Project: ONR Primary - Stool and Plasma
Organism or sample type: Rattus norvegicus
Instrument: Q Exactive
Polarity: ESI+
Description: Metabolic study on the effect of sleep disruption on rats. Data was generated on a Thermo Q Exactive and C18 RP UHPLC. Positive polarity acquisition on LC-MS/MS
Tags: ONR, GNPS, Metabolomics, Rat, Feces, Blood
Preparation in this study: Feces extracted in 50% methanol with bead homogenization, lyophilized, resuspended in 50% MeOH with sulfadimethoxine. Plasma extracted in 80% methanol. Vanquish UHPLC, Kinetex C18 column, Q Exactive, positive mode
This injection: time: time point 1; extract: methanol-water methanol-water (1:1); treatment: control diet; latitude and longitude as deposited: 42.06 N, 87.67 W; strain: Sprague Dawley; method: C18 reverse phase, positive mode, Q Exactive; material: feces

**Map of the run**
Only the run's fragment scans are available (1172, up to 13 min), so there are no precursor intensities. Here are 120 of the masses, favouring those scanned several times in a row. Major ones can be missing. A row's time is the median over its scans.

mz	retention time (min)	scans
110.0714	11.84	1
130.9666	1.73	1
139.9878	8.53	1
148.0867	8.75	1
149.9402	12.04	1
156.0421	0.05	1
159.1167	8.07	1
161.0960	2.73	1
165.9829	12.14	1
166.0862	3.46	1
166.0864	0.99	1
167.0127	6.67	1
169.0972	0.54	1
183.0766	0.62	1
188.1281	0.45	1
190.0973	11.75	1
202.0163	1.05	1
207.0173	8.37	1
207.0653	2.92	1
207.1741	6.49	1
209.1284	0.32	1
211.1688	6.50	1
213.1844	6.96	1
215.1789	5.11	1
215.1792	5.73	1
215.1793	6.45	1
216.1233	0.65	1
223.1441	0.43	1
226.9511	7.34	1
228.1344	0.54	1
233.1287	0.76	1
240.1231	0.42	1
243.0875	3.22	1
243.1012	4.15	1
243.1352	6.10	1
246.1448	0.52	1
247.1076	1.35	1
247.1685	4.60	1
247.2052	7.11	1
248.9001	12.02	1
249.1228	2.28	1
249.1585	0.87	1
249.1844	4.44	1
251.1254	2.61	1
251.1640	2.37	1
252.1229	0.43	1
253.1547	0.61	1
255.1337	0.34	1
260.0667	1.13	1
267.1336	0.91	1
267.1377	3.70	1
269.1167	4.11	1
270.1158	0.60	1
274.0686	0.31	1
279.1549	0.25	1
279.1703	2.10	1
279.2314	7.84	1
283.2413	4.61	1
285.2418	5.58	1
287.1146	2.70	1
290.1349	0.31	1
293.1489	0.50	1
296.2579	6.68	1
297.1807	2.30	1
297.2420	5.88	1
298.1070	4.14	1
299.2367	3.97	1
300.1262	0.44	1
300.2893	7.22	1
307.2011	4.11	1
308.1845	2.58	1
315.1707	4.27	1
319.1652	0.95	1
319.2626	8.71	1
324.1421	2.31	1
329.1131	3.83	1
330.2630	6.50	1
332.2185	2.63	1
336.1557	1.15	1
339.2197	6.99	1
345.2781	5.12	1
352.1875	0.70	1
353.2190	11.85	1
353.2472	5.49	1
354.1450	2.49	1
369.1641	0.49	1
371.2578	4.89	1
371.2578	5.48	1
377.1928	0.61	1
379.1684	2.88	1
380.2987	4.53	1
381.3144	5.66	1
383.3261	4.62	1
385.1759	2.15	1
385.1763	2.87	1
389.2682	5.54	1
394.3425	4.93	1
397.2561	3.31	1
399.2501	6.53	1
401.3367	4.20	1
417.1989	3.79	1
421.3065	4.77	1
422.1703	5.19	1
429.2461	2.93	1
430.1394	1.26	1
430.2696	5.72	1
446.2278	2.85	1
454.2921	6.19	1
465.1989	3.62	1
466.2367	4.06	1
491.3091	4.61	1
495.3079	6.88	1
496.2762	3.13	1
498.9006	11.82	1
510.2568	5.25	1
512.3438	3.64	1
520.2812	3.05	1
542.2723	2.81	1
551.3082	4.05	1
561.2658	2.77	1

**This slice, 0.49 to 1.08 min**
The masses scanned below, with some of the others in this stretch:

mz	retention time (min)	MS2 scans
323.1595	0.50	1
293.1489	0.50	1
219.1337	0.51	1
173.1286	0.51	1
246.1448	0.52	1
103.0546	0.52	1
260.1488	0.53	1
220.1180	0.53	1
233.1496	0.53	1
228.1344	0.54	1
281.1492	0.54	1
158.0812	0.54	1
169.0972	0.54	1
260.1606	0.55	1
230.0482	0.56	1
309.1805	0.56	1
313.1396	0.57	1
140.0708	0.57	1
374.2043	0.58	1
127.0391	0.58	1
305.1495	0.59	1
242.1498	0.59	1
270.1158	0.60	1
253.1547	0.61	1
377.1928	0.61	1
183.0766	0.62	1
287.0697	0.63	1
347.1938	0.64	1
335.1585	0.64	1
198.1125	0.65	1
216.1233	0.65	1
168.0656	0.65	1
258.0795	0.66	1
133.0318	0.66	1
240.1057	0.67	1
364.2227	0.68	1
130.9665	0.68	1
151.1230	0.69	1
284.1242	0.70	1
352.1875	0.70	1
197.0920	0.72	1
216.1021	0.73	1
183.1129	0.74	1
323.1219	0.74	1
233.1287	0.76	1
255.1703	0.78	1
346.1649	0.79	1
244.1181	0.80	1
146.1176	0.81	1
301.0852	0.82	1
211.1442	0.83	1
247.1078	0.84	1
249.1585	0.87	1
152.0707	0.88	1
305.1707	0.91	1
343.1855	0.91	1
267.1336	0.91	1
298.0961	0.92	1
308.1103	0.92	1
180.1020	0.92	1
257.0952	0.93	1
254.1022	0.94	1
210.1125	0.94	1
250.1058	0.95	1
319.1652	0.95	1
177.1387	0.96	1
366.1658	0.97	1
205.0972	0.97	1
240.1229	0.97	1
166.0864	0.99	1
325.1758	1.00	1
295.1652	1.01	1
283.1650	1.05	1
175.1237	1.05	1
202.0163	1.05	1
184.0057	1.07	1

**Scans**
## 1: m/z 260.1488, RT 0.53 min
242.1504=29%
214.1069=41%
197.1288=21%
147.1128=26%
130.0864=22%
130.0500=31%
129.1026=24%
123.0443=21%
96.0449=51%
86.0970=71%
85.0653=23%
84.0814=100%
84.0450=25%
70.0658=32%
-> Ion formula C12H22NO5+; adduct and structure open. A better scan would help confirm this. (p = 0.91).
Assigned peaks: 70.0658 C4H8N+ | 84.0450 C4H6NO+ | 84.0814 C5H10N+ | 85.0653 C5H9O+ | 86.0970 C5H12N+ | 96.0449 C5H6NO+ | 123.0443 C7H7O2+ | 130.0500 C5H8NO3+ | 130.0864 C6H12NO2+ | 214.1069 C10H16NO4+

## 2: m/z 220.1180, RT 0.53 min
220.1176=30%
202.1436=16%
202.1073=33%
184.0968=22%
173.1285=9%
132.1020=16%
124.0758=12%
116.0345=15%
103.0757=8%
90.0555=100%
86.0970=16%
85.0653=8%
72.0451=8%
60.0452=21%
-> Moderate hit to pantothenic acid, CC(C)(CO)C(O)C(=O)NCCC(=O)O; C9H17NO5 as [M+H]+. The formula is firmer than the structure.
Assigned peaks: 72.0451 C3H6NO+ | 85.0653 C5H9O+ | 86.0970 C5H12N+ | 90.0555 C3H8NO2+ | 103.0757 C5H11O2+ | 116.0345 C4H6NO3+ | 124.0758 C7H10NO+ | 184.0968 C9H14NO3+ | 202.1073 C9H16NO4+ | 220.1176 precursor

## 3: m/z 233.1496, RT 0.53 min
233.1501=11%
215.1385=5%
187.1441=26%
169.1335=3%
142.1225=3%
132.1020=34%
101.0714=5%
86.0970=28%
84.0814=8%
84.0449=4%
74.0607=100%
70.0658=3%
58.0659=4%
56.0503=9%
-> Ion formula C10H21N2O4+; adduct and structure open. (p = 1.00). Likely class: Carboxylic acids and derivatives.
Assigned peaks: 56.0503 C3H6N+ | 74.0607 C3H8NO+ | 84.0814 C5H10N+ | 86.0970 C5H12N+ | 101.0714 C4H9N2O+ | 132.1020 C6H14NO2+ | 187.1441 C9H19N2O2+ | 215.1385 C10H19N2O3+ | 233.1501 precursor

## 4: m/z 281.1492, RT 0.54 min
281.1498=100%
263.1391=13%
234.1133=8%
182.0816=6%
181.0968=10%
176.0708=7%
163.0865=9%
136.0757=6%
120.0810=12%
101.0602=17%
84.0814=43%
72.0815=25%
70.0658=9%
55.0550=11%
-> Ion C14H21N2O4+, likely [M+H]+ of C14H20N2O4; structure open. (p = 0.75).
Assigned peaks: 55.0550 C4H7+ | 70.0658 C4H8N+ | 72.0815 C4H10N+ | 84.0814 C5H10N+ | 101.0602 C5H9O2+ | 120.0810 C8H10N+ | 136.0757 C8H10NO+ | 163.0865 C9H11N2O+ | 176.0708 C10H10NO2+ | 181.0968 C9H13N2O2+ | 182.0816 C9H12NO3+ | 234.1133 C13H16NO3+ | 263.1391 C14H19N2O3+ | 281.1498 precursor
Possible structures for C14H20N2O4 [M+H]+ (probability): 2-(5-aminopentanoylamino)-3-(4-hydroxyphenyl)propanoic acid, NCCCCC(=O)NC(Cc1ccc(O)cc1)C(=O)O (0.31) | Val-Tyr, CC(C)C(N)C(=O)NC(Cc1ccc(O)cc1)C(=O)O (0.08) | something else (0.61)

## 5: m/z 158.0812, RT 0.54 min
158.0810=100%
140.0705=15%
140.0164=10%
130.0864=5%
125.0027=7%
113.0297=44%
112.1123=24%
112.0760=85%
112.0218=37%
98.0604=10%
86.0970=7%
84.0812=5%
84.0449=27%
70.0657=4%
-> Ion formula C7H12NO3+; adduct and structure open. (p = 1.00).
Assigned peaks: 70.0657 C4H8N+ | 84.0449 C4H6NO+ | 84.0812 C5H10N+ | 86.0970 C5H12N+ | 98.0604 C5H8NO+ | 112.0760 C6H10NO+ | 130.0864 C6H12NO2+ | 140.0705 C7H10NO2+ | 158.0810 precursor
Possible structures (probability): 2-(ethylamino)pentanedioic acid, CCNC(CCC(=O)O)C(=O)O as [M+H-H2O]+ (0.10) | 1-ethyl-5-oxopyrrolidine-2-carboxylic acid, CCN1C(=O)CCC1C(=O)O as [M+H]+ (0.06) | something else (0.84)

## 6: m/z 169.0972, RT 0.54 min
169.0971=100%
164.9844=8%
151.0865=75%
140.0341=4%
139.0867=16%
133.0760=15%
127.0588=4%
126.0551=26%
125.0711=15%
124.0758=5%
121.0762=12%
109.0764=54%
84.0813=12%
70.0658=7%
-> Ion formula C8H13N2O2+; adduct and structure open. (p = 0.99).
Assigned peaks: 70.0658 C4H8N+ | 84.0813 C5H10N+ | 109.0764 C6H9N2+ | 121.0762 C7H9N2+ | 124.0758 C7H10NO+ | 125.0711 C6H9N2O+ | 126.0551 C6H8NO2+ | 133.0760 C8H9N2+ | 139.0867 C7H11N2O+ | 151.0865 C8H11N2O+ | 169.0971 precursor

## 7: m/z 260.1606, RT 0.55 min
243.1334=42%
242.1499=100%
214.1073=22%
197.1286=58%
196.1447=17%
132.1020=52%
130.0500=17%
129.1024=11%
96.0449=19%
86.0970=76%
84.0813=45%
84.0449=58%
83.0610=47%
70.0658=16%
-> Ion C11H22N3O4+, likely [M+H]+ of C11H21N3O4; structure open. (p = 0.94).
Assigned peaks: 70.0658 C4H8N+ | 83.0610 C4H7N2+ | 84.0449 C4H6NO+ | 84.0813 C5H10N+ | 86.0970 C5H12N+ | 96.0449 C5H6NO+ | 129.1024 C6H13N2O+ | 130.0500 C5H8NO3+ | 132.1020 C6H14NO2+ | 196.1447 C10H18N3O+ | 197.1286 C10H17N2O2+ | 214.1073 C10H16NO4+ | 242.1499 C11H20N3O3+ | 243.1334 C11H19N2O4+
Possible structures for C11H21N3O4 [M+H]+ (probability): Gln-Ile, CCC(C)C(NC(=O)C(N)CCC(N)=O)C(=O)O (0.10) | Gln-Leu, CC(C)CC(NC(=O)C(N)CCC(N)=O)C(=O)O (0.06) | something else (0.84)

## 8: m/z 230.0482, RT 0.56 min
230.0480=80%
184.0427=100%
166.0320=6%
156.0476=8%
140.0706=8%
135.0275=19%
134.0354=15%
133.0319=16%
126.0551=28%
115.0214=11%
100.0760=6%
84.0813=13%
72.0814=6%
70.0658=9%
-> Ion formula probably C9H12NO4S+. (p = 0.77).
Assigned peaks: 70.0658 C4H8N+ | 84.0813 C5H10N+ | 100.0760 C5H10NO+ | 115.0214 C5H7OS+ | 126.0551 C6H8NO2+ | 133.0319 C5H9O2S+ | 140.0706 C7H10NO2+ | 156.0476 C7H10NOS+ | 166.0320 C8H8NOS+ | 184.0427 C8H10NO2S+ | 230.0480 precursor

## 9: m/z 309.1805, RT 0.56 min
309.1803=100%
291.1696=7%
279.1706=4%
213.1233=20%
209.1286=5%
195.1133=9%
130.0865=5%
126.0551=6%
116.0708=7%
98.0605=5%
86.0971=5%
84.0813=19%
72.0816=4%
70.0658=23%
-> Ion formula C16H25N2O4+; adduct and structure open. (p = 0.92).
Assigned peaks: 70.0658 C4H8N+ | 72.0816 C4H10N+ | 84.0813 C5H10N+ | 86.0971 C5H12N+ | 98.0605 C5H8NO+ | 116.0708 C5H10NO2+ | 126.0551 C6H8NO2+ | 130.0865 C6H12NO2+ | 195.1133 C10H15N2O2+ | 209.1286 C11H17N2O2+ | 213.1233 C10H17N2O3+ | 279.1706 C15H23N2O3+ | 309.1803 precursor

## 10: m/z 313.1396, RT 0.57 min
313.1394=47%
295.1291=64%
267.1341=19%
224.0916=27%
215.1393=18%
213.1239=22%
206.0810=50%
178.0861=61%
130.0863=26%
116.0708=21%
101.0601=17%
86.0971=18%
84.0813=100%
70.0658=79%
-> Ion formula probably C14H21N2O6+. (p = 0.89).
Assigned peaks: 70.0658 C4H8N+ | 84.0813 C5H10N+ | 86.0971 C5H12N+ | 101.0601 C5H9O2+ | 116.0708 C5H10NO2+ | 130.0863 C6H12NO2+ | 178.0861 C10H12NO2+ | 206.0810 C11H12NO3+ | 213.1239 C10H17N2O3+ | 215.1393 C10H19N2O3+ | 224.0916 C11H14NO4+ | 267.1341 C13H19N2O4+ | 295.1291 C14H19N2O5+ | 313.1394 precursor

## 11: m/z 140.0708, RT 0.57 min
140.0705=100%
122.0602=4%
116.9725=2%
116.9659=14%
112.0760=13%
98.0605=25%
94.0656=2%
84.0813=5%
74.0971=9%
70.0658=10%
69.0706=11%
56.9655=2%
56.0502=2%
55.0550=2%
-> Ion formula C7H10NO2+; adduct and structure open. (p = 0.92).
Assigned peaks: 55.0550 C4H7+ | 56.0502 C3H6N+ | 69.0706 C5H9+ | 70.0658 C4H8N+ | 84.0813 C5H10N+ | 94.0656 C6H8N+ | 98.0605 C5H8NO+ | 112.0760 C6H10NO+ | 122.0602 C7H8NO+ | 140.0705 precursor

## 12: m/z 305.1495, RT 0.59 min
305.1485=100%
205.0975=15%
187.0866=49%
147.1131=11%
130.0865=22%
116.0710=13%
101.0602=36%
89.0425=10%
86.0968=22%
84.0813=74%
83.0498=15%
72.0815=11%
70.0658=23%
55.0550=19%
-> Ion formula probably C16H21N2O4+. This ion alone may not settle the call. (p = 0.70).
Assigned peaks: 55.0550 C4H7+ | 70.0658 C4H8N+ | 72.0815 C4H10N+ | 83.0498 C5H7O+ | 84.0813 C5H10N+ | 86.0968 C5H12N+ | 101.0602 C5H9O2+ | 116.0710 C5H10NO2+ | 130.0865 C6H12NO2+ | 147.1131 C6H15N2O2+ | 187.0866 C11H11N2O+ | 205.0975 C11H13N2O2+ | 305.1485 precursor

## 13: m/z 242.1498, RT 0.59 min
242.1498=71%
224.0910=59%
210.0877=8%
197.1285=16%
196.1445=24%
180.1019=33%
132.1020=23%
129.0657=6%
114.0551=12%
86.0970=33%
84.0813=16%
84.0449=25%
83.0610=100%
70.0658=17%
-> Elutes with scan 7, and together they fit one molecule, C11H21N3O4, as [M+H]+ there and [M+H-H2O]+ here. That would make the ion C11H20N3O3+.
Assigned peaks: 70.0658 C4H8N+ | 83.0610 C4H7N2+ | 84.0449 C4H6NO+ | 84.0813 C5H10N+ | 86.0970 C5H12N+ | 114.0551 C5H8NO2+ | 129.0657 C5H9N2O2+ | 132.1020 C6H14NO2+ | 180.1019 C10H14NO2+ | 196.1445 C10H18N3O+ | 197.1285 C10H17N2O2+ | 242.1498 precursor

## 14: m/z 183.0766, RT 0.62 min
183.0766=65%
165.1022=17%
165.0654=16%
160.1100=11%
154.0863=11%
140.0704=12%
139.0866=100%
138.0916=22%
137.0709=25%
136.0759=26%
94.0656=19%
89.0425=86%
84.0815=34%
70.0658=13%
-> Ion formula C8H11N2O3+; adduct and structure open. (p = 0.97).
Assigned peaks: 70.0658 C4H8N+ | 84.0815 C5H10N+ | 94.0656 C6H8N+ | 137.0709 C7H9N2O+ | 139.0866 C7H11N2O+ | 140.0704 C7H10NO2+ | 165.0654 C8H9N2O2+ | 183.0766 precursor

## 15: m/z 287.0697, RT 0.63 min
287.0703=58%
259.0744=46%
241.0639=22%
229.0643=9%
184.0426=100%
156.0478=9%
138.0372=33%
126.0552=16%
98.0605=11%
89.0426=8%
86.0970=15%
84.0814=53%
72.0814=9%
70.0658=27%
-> Ion formula C11H15N2O5S+; adduct and structure open. (p = 0.99).
Assigned peaks: 70.0658 C4H8N+ | 72.0814 C4H10N+ | 84.0814 C5H10N+ | 86.0970 C5H12N+ | 89.0426 C4H9S+ | 98.0605 C5H8NO+ | 126.0552 C6H8NO2+ | 138.0372 C7H8NS+ | 156.0478 C7H10NOS+ | 184.0426 C8H10NO2S+ | 229.0643 C9H13N2O3S+ | 241.0639 C10H13N2O3S+ | 259.0744 C10H15N2O4S+ | 287.0703 precursor

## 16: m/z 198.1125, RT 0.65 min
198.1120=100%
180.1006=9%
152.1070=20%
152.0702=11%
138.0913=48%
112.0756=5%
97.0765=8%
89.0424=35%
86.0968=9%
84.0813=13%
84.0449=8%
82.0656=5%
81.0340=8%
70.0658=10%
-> Ion formula C10H16NO3+; adduct and structure open. (p = 0.99).
Assigned peaks: 70.0658 C4H8N+ | 81.0340 C5H5O+ | 82.0656 C5H8N+ | 84.0449 C4H6NO+ | 84.0813 C5H10N+ | 86.0968 C5H12N+ | 112.0756 C6H10NO+ | 138.0913 C8H12NO+ | 152.0702 C8H10NO2+ | 152.1070 C9H14NO+ | 198.1120 precursor

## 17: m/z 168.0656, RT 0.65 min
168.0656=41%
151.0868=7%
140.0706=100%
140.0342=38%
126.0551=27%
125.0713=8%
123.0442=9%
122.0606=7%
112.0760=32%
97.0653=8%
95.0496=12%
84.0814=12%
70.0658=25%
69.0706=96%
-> Ion formula C8H10NO3+; adduct and structure open. (p = 0.99).
Assigned peaks: 69.0706 C5H9+ | 70.0658 C4H8N+ | 84.0814 C5H10N+ | 95.0496 C6H7O+ | 97.0653 C6H9O+ | 112.0760 C6H10NO+ | 122.0606 C7H8NO+ | 123.0442 C7H7O2+ | 126.0551 C6H8NO2+ | 140.0342 C6H6NO3+ | 140.0706 C7H10NO2+ | 168.0656 precursor

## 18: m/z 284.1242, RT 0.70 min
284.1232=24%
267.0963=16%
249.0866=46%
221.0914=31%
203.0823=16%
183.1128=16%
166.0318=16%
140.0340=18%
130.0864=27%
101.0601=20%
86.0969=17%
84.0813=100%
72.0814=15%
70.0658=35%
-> Ion formula C12H18N3O5+; adduct and structure open. (p = 0.95).
Assigned peaks: 70.0658 C4H8N+ | 72.0814 C4H10N+ | 84.0813 C5H10N+ | 86.0969 C5H12N+ | 101.0601 C5H9O2+ | 130.0864 C6H12NO2+ | 140.0340 C6H6NO3+ | 183.1128 C9H15N2O2+ | 203.0823 C11H11N2O2+ | 249.0866 C12H13N2O4+ | 284.1232 precursor

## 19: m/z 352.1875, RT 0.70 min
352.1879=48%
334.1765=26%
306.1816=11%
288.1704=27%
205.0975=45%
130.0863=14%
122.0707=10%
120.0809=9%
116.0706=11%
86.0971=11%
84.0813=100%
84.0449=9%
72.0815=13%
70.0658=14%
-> Ion formula C17H26N3O5+; adduct and structure open. (p = 0.98).
Assigned peaks: 70.0658 C4H8N+ | 72.0815 C4H10N+ | 84.0449 C4H6NO+ | 84.0813 C5H10N+ | 86.0971 C5H12N+ | 116.0706 C5H10NO2+ | 120.0809 C8H10N+ | 122.0707 C6H8N3+ | 130.0863 C6H12NO2+ | 205.0975 C11H13N2O2+ | 288.1704 C16H22N3O2+ | 306.1816 C16H24N3O3+ | 334.1765 C17H24N3O4+ | 352.1879 precursor

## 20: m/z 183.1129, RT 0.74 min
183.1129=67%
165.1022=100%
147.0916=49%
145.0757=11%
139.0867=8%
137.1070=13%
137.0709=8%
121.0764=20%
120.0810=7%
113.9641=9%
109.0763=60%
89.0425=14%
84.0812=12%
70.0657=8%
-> Ion formula C9H15N2O2+; adduct and structure open. (p = 0.97).
Assigned peaks: 70.0657 C4H8N+ | 84.0812 C5H10N+ | 109.0763 C6H9N2+ | 120.0810 C8H10N+ | 121.0764 C7H9N2+ | 137.0709 C7H9N2O+ | 137.1070 C8H13N2+ | 139.0867 C7H11N2O+ | 147.0916 C9H11N2+ | 165.1022 C9H13N2O+ | 183.1129 precursor

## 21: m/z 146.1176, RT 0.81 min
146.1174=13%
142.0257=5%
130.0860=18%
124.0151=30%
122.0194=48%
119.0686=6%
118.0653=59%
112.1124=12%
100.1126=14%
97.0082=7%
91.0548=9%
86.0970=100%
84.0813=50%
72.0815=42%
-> Ion formula C7H16NO2+; adduct and structure open. (p = 1.00).
Assigned peaks: 72.0815 C4H10N+ | 84.0813 C5H10N+ | 86.0970 C5H12N+ | 100.1126 C6H14N+ | 130.0860 C6H12NO2+ | 146.1174 precursor

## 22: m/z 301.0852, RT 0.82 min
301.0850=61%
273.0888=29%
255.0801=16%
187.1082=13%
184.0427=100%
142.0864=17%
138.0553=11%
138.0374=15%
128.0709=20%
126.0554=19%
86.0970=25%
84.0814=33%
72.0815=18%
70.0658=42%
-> Ion C12H17N2O5S+, likely [M+H]+ of C12H16N2O5S; structure open. (p = 0.74).
Assigned peaks: 70.0658 C4H8N+ | 72.0815 C4H10N+ | 84.0814 C5H10N+ | 86.0970 C5H12N+ | 126.0554 C6H8NO2+ | 128.0709 C6H10NO2+ | 138.0374 C7H8NS+ | 138.0553 C7H8NO2+ | 142.0864 C7H12NO2+ | 184.0427 C8H10NO2S+ | 187.1082 C8H15N2O3+ | 255.0801 C11H15N2O3S+ | 301.0850 precursor

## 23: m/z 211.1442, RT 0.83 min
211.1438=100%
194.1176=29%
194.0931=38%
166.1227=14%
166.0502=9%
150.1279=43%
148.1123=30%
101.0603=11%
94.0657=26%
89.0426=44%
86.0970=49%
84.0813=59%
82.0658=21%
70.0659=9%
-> Ion formula C11H19N2O2+; adduct and structure open. (p = 0.98).
Assigned peaks: 70.0659 C4H8N+ | 82.0658 C5H8N+ | 84.0813 C5H10N+ | 86.0970 C5H12N+ | 94.0657 C6H8N+ | 101.0603 C5H9O2+ | 148.1123 C10H14N+ | 150.1279 C10H16N+ | 166.1227 C10H16NO+ | 194.1176 C11H16NO2+ | 211.1438 precursor

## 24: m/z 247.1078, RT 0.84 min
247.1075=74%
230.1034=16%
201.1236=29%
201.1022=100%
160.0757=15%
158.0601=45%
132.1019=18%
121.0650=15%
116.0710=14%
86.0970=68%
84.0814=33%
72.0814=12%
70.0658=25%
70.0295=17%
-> Ion formula probably C13H15N2O3+. (p = 0.76).
Assigned peaks: 70.0295 C3H4NO+ | 70.0658 C4H8N+ | 72.0814 C4H10N+ | 84.0814 C5H10N+ | 116.0710 C5H10NO2+ | 121.0650 C8H9O+ | 158.0601 C10H8NO+ | 160.0757 C10H10NO+ | 201.1022 C12H13N2O+ | 247.1075 precursor

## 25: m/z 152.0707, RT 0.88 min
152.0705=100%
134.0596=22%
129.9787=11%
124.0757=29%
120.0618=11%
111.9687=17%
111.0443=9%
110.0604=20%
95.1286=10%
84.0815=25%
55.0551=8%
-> Ion formula C8H10NO2+; adduct and structure open. (p = 0.99).
Assigned peaks: 55.0551 C4H7+ | 110.0604 C6H8NO+ | 111.0443 C6H7O2+ | 124.0757 C7H10NO+ | 134.0596 C8H8NO+ | 152.0705 precursor

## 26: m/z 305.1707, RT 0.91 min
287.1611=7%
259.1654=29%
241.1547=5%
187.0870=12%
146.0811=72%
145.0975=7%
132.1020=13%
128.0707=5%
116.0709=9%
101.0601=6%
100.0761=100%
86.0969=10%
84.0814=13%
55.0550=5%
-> Ion C13H25N2O6+, likely [M+H]+ of C13H24N2O6; structure open. (p = 0.99).
Assigned peaks: 55.0550 C4H7+ | 84.0814 C5H10N+ | 86.0969 C5H12N+ | 100.0761 C5H10NO+ | 101.0601 C5H9O2+ | 116.0709 C5H10NO2+ | 128.0707 C6H10NO2+ | 132.1020 C6H14NO2+ | 145.0975 C6H13N2O2+ | 146.0811 C6H12NO3+ | 187.0870 C11H11N2O+ | 241.1547 C12H21N2O3+ | 259.1654 C12H23N2O4+ | 287.1611 C13H23N2O5+
Possible structures for C13H24N2O6 [M+H]+ (probability): CCC(C)C(NC(=O)C(NC(C)C(=O)O)C(C)O)C(=O)O (in silico) (0.05) | CCC(C)C(NC(=O)C(C)NC(C(=O)O)C(C)O)C(=O)O (in silico) (0.05) | something else (0.90)

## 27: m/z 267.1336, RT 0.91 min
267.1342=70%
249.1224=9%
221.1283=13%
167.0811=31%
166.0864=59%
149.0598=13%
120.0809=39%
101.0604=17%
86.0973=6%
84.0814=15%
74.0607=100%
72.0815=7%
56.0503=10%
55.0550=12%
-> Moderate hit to H-Thr-Phe-OH, c1ccccc1CC(NC(=O)C(N)C(C)O)C(=O)O; C13H18N2O4 as [M+H]+. The formula is firmer than the structure.
Assigned peaks: 56.0503 C3H6N+ | 72.0815 C4H10N+ | 74.0607 C3H8NO+ | 84.0814 C5H10N+ | 86.0973 C5H12N+ | 120.0809 C8H10N+ | 149.0598 C9H9O2+ | 166.0864 C9H12NO2+ | 221.1283 C12H17N2O2+ | 267.1342 precursor

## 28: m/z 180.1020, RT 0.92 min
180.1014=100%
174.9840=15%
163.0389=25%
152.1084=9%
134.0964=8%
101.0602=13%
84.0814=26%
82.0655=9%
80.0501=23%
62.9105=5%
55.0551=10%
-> Ion formula C10H14NO2+; adduct and structure open. (p = 0.94).
Assigned peaks: 55.0551 C4H7+ | 80.0501 C5H6N+ | 82.0655 C5H8N+ | 84.0814 C5H10N+ | 101.0602 C5H9O2+ | 134.0964 C9H12N+ | 180.1014 precursor
Possible structures for C10H14NO2 [M]+ (probability): carboxybutylpyridinium, O=C(O)CCCC[n+]1ccccc1 (0.50) | something else (0.50)

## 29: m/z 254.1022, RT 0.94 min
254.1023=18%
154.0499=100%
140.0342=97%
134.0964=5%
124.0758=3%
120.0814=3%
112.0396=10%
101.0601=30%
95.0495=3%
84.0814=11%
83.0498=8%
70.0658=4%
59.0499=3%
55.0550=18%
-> Ion formula C12H16NO5+; adduct and structure open. (p = 0.99).
Assigned peaks: 55.0550 C4H7+ | 83.0498 C5H7O+ | 84.0814 C5H10N+ | 101.0601 C5H9O2+ | 112.0396 C5H6NO2+ | 134.0964 C9H12N+ | 140.0342 C6H6NO3+ | 154.0499 C7H8NO3+ | 254.1023 precursor

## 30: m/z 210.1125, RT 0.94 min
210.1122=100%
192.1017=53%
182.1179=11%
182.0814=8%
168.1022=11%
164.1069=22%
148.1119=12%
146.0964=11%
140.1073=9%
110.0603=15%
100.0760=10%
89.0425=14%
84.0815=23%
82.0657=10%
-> Ion C11H16NO3+, likely [M+H]+ of C11H15NO3; structure open. (p = 0.70).
Assigned peaks: 82.0657 C5H8N+ | 84.0815 C5H10N+ | 100.0760 C5H10NO+ | 110.0603 C6H8NO+ | 140.1073 C8H14NO+ | 146.0964 C10H12N+ | 148.1119 C10H14N+ | 164.1069 C10H14NO+ | 168.1022 C9H14NO2+ | 182.0814 C9H12NO3+ | 182.1179 C10H16NO2+ | 192.1017 C11H14NO2+ | 210.1122 precursor

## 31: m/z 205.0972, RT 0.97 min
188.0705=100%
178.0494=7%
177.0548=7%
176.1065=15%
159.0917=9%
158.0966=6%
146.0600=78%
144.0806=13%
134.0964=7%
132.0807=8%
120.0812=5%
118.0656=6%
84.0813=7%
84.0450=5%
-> [M+H]+ of C11H12N2O2. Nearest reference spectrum Tryptophan, NC(Cc1c[nH]c2ccccc12)C(=O)O; the fit is partial, so an isomer is as likely. Could also be O=C(O)CNCc1c[nH]c2ccccc12.
Assigned peaks: 118.0656 C8H8N+ | 132.0807 C9H10N+ | 144.0806 C10H10N+ | 146.0600 C9H8NO+ | 159.0917 C10H11N2+ | 188.0705 C11H10NO2+

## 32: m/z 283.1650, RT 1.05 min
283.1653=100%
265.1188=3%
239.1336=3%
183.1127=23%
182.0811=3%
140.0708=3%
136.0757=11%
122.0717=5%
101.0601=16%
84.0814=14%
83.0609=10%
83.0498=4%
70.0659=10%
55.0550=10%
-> Ion formula C14H23N2O4+; adduct and structure open. This ion alone may not settle the call. (p = 0.95).
Assigned peaks: 55.0550 C4H7+ | 70.0659 C4H8N+ | 83.0498 C5H7O+ | 83.0609 C4H7N2+ | 84.0814 C5H10N+ | 101.0601 C5H9O2+ | 136.0757 C8H10NO+ | 140.0708 C7H10NO2+ | 182.0811 C9H12NO3+ | 183.1127 C9H15N2O2+ | 283.1653 precursor

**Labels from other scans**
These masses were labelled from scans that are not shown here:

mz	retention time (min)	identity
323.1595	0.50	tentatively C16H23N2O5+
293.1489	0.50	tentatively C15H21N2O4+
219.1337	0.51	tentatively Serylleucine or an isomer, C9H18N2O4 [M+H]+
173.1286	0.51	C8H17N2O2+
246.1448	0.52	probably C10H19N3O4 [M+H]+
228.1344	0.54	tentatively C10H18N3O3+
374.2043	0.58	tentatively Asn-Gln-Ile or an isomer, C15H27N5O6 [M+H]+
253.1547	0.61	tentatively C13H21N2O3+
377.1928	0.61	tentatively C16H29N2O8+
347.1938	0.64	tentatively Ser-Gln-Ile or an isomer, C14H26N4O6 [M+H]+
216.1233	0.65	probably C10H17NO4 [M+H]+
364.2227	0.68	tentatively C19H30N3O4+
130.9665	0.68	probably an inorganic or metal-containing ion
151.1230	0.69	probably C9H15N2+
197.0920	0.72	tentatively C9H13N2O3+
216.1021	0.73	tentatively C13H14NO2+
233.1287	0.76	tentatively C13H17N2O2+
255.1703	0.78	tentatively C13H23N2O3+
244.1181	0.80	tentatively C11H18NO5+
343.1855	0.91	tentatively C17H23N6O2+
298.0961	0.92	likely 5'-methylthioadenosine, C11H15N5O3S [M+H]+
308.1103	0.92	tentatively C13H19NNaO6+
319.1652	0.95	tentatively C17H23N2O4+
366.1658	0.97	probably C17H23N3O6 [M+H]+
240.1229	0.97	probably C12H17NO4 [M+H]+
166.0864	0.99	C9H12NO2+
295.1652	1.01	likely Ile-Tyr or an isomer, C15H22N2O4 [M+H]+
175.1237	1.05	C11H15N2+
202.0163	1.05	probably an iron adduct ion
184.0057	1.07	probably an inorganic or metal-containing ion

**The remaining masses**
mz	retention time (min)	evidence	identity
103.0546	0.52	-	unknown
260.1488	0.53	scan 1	probably C12H22NO5+
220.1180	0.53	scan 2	tentatively pantothenic acid or an isomer, C9H17NO5 [M+H]+
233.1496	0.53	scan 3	C10H21N2O4+
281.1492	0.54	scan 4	probably C14H20N2O4 [M+H]+
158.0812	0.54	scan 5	C7H12NO3+
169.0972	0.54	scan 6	C8H13N2O2+
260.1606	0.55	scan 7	probably C11H21N3O4 [M+H]+
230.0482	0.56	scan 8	tentatively C9H12NO4S+
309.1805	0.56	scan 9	C16H25N2O4+
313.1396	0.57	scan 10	tentatively C14H21N2O6+
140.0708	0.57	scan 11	C7H10NO2+
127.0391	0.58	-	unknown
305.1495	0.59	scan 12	tentatively C16H21N2O4+
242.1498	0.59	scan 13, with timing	probably [M+H-H2O]+ of the molecule that gives 260.1606 (C11H21N3O4)
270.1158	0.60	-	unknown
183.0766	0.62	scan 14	C8H11N2O3+
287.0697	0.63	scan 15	C11H15N2O5S+
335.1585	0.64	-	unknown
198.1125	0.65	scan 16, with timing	probably [M+H-H2O]+ of the molecule that gives 216.1233 (C10H17NO4)
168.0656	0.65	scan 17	C8H10NO3+
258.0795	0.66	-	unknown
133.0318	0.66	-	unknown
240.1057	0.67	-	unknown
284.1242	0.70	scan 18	C12H18N3O5+
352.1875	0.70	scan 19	C17H26N3O5+
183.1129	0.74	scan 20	C9H15N2O2+
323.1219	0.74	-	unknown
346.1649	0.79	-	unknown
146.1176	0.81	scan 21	C7H16NO2+
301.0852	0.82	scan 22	probably C12H16N2O5S [M+H]+
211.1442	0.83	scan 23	C11H19N2O2+
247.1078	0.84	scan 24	tentatively C13H15N2O3+
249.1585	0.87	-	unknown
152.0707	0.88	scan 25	C8H10NO2+
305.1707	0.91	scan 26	probably C13H24N2O6 [M+H]+
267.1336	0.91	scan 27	tentatively H-Thr-Phe-OH or an isomer, C13H18N2O4 [M+H]+
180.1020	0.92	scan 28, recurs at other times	C10H14NO2+ (perhaps background, or a peak's tail)
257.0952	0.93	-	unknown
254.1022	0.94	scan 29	C12H16NO5+
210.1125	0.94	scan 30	probably C11H15NO3 [M+H]+
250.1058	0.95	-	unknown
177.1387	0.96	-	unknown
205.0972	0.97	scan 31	tentatively Tryptophan or an isomer, C11H12N2O2 [M+H]+
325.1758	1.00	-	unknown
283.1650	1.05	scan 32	probably C14H23N2O4+

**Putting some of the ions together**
- At 0.55 min, 2 masses probably come from one molecule, C11H21N3O4: 260.1606 [M+H]+ and 242.1498 [M+H-H2O]+.
- At 0.65 min, 2 masses probably come from one molecule, C10H17NO4: 216.1233 [M+H]+ and 198.1125 [M+H-H2O]+.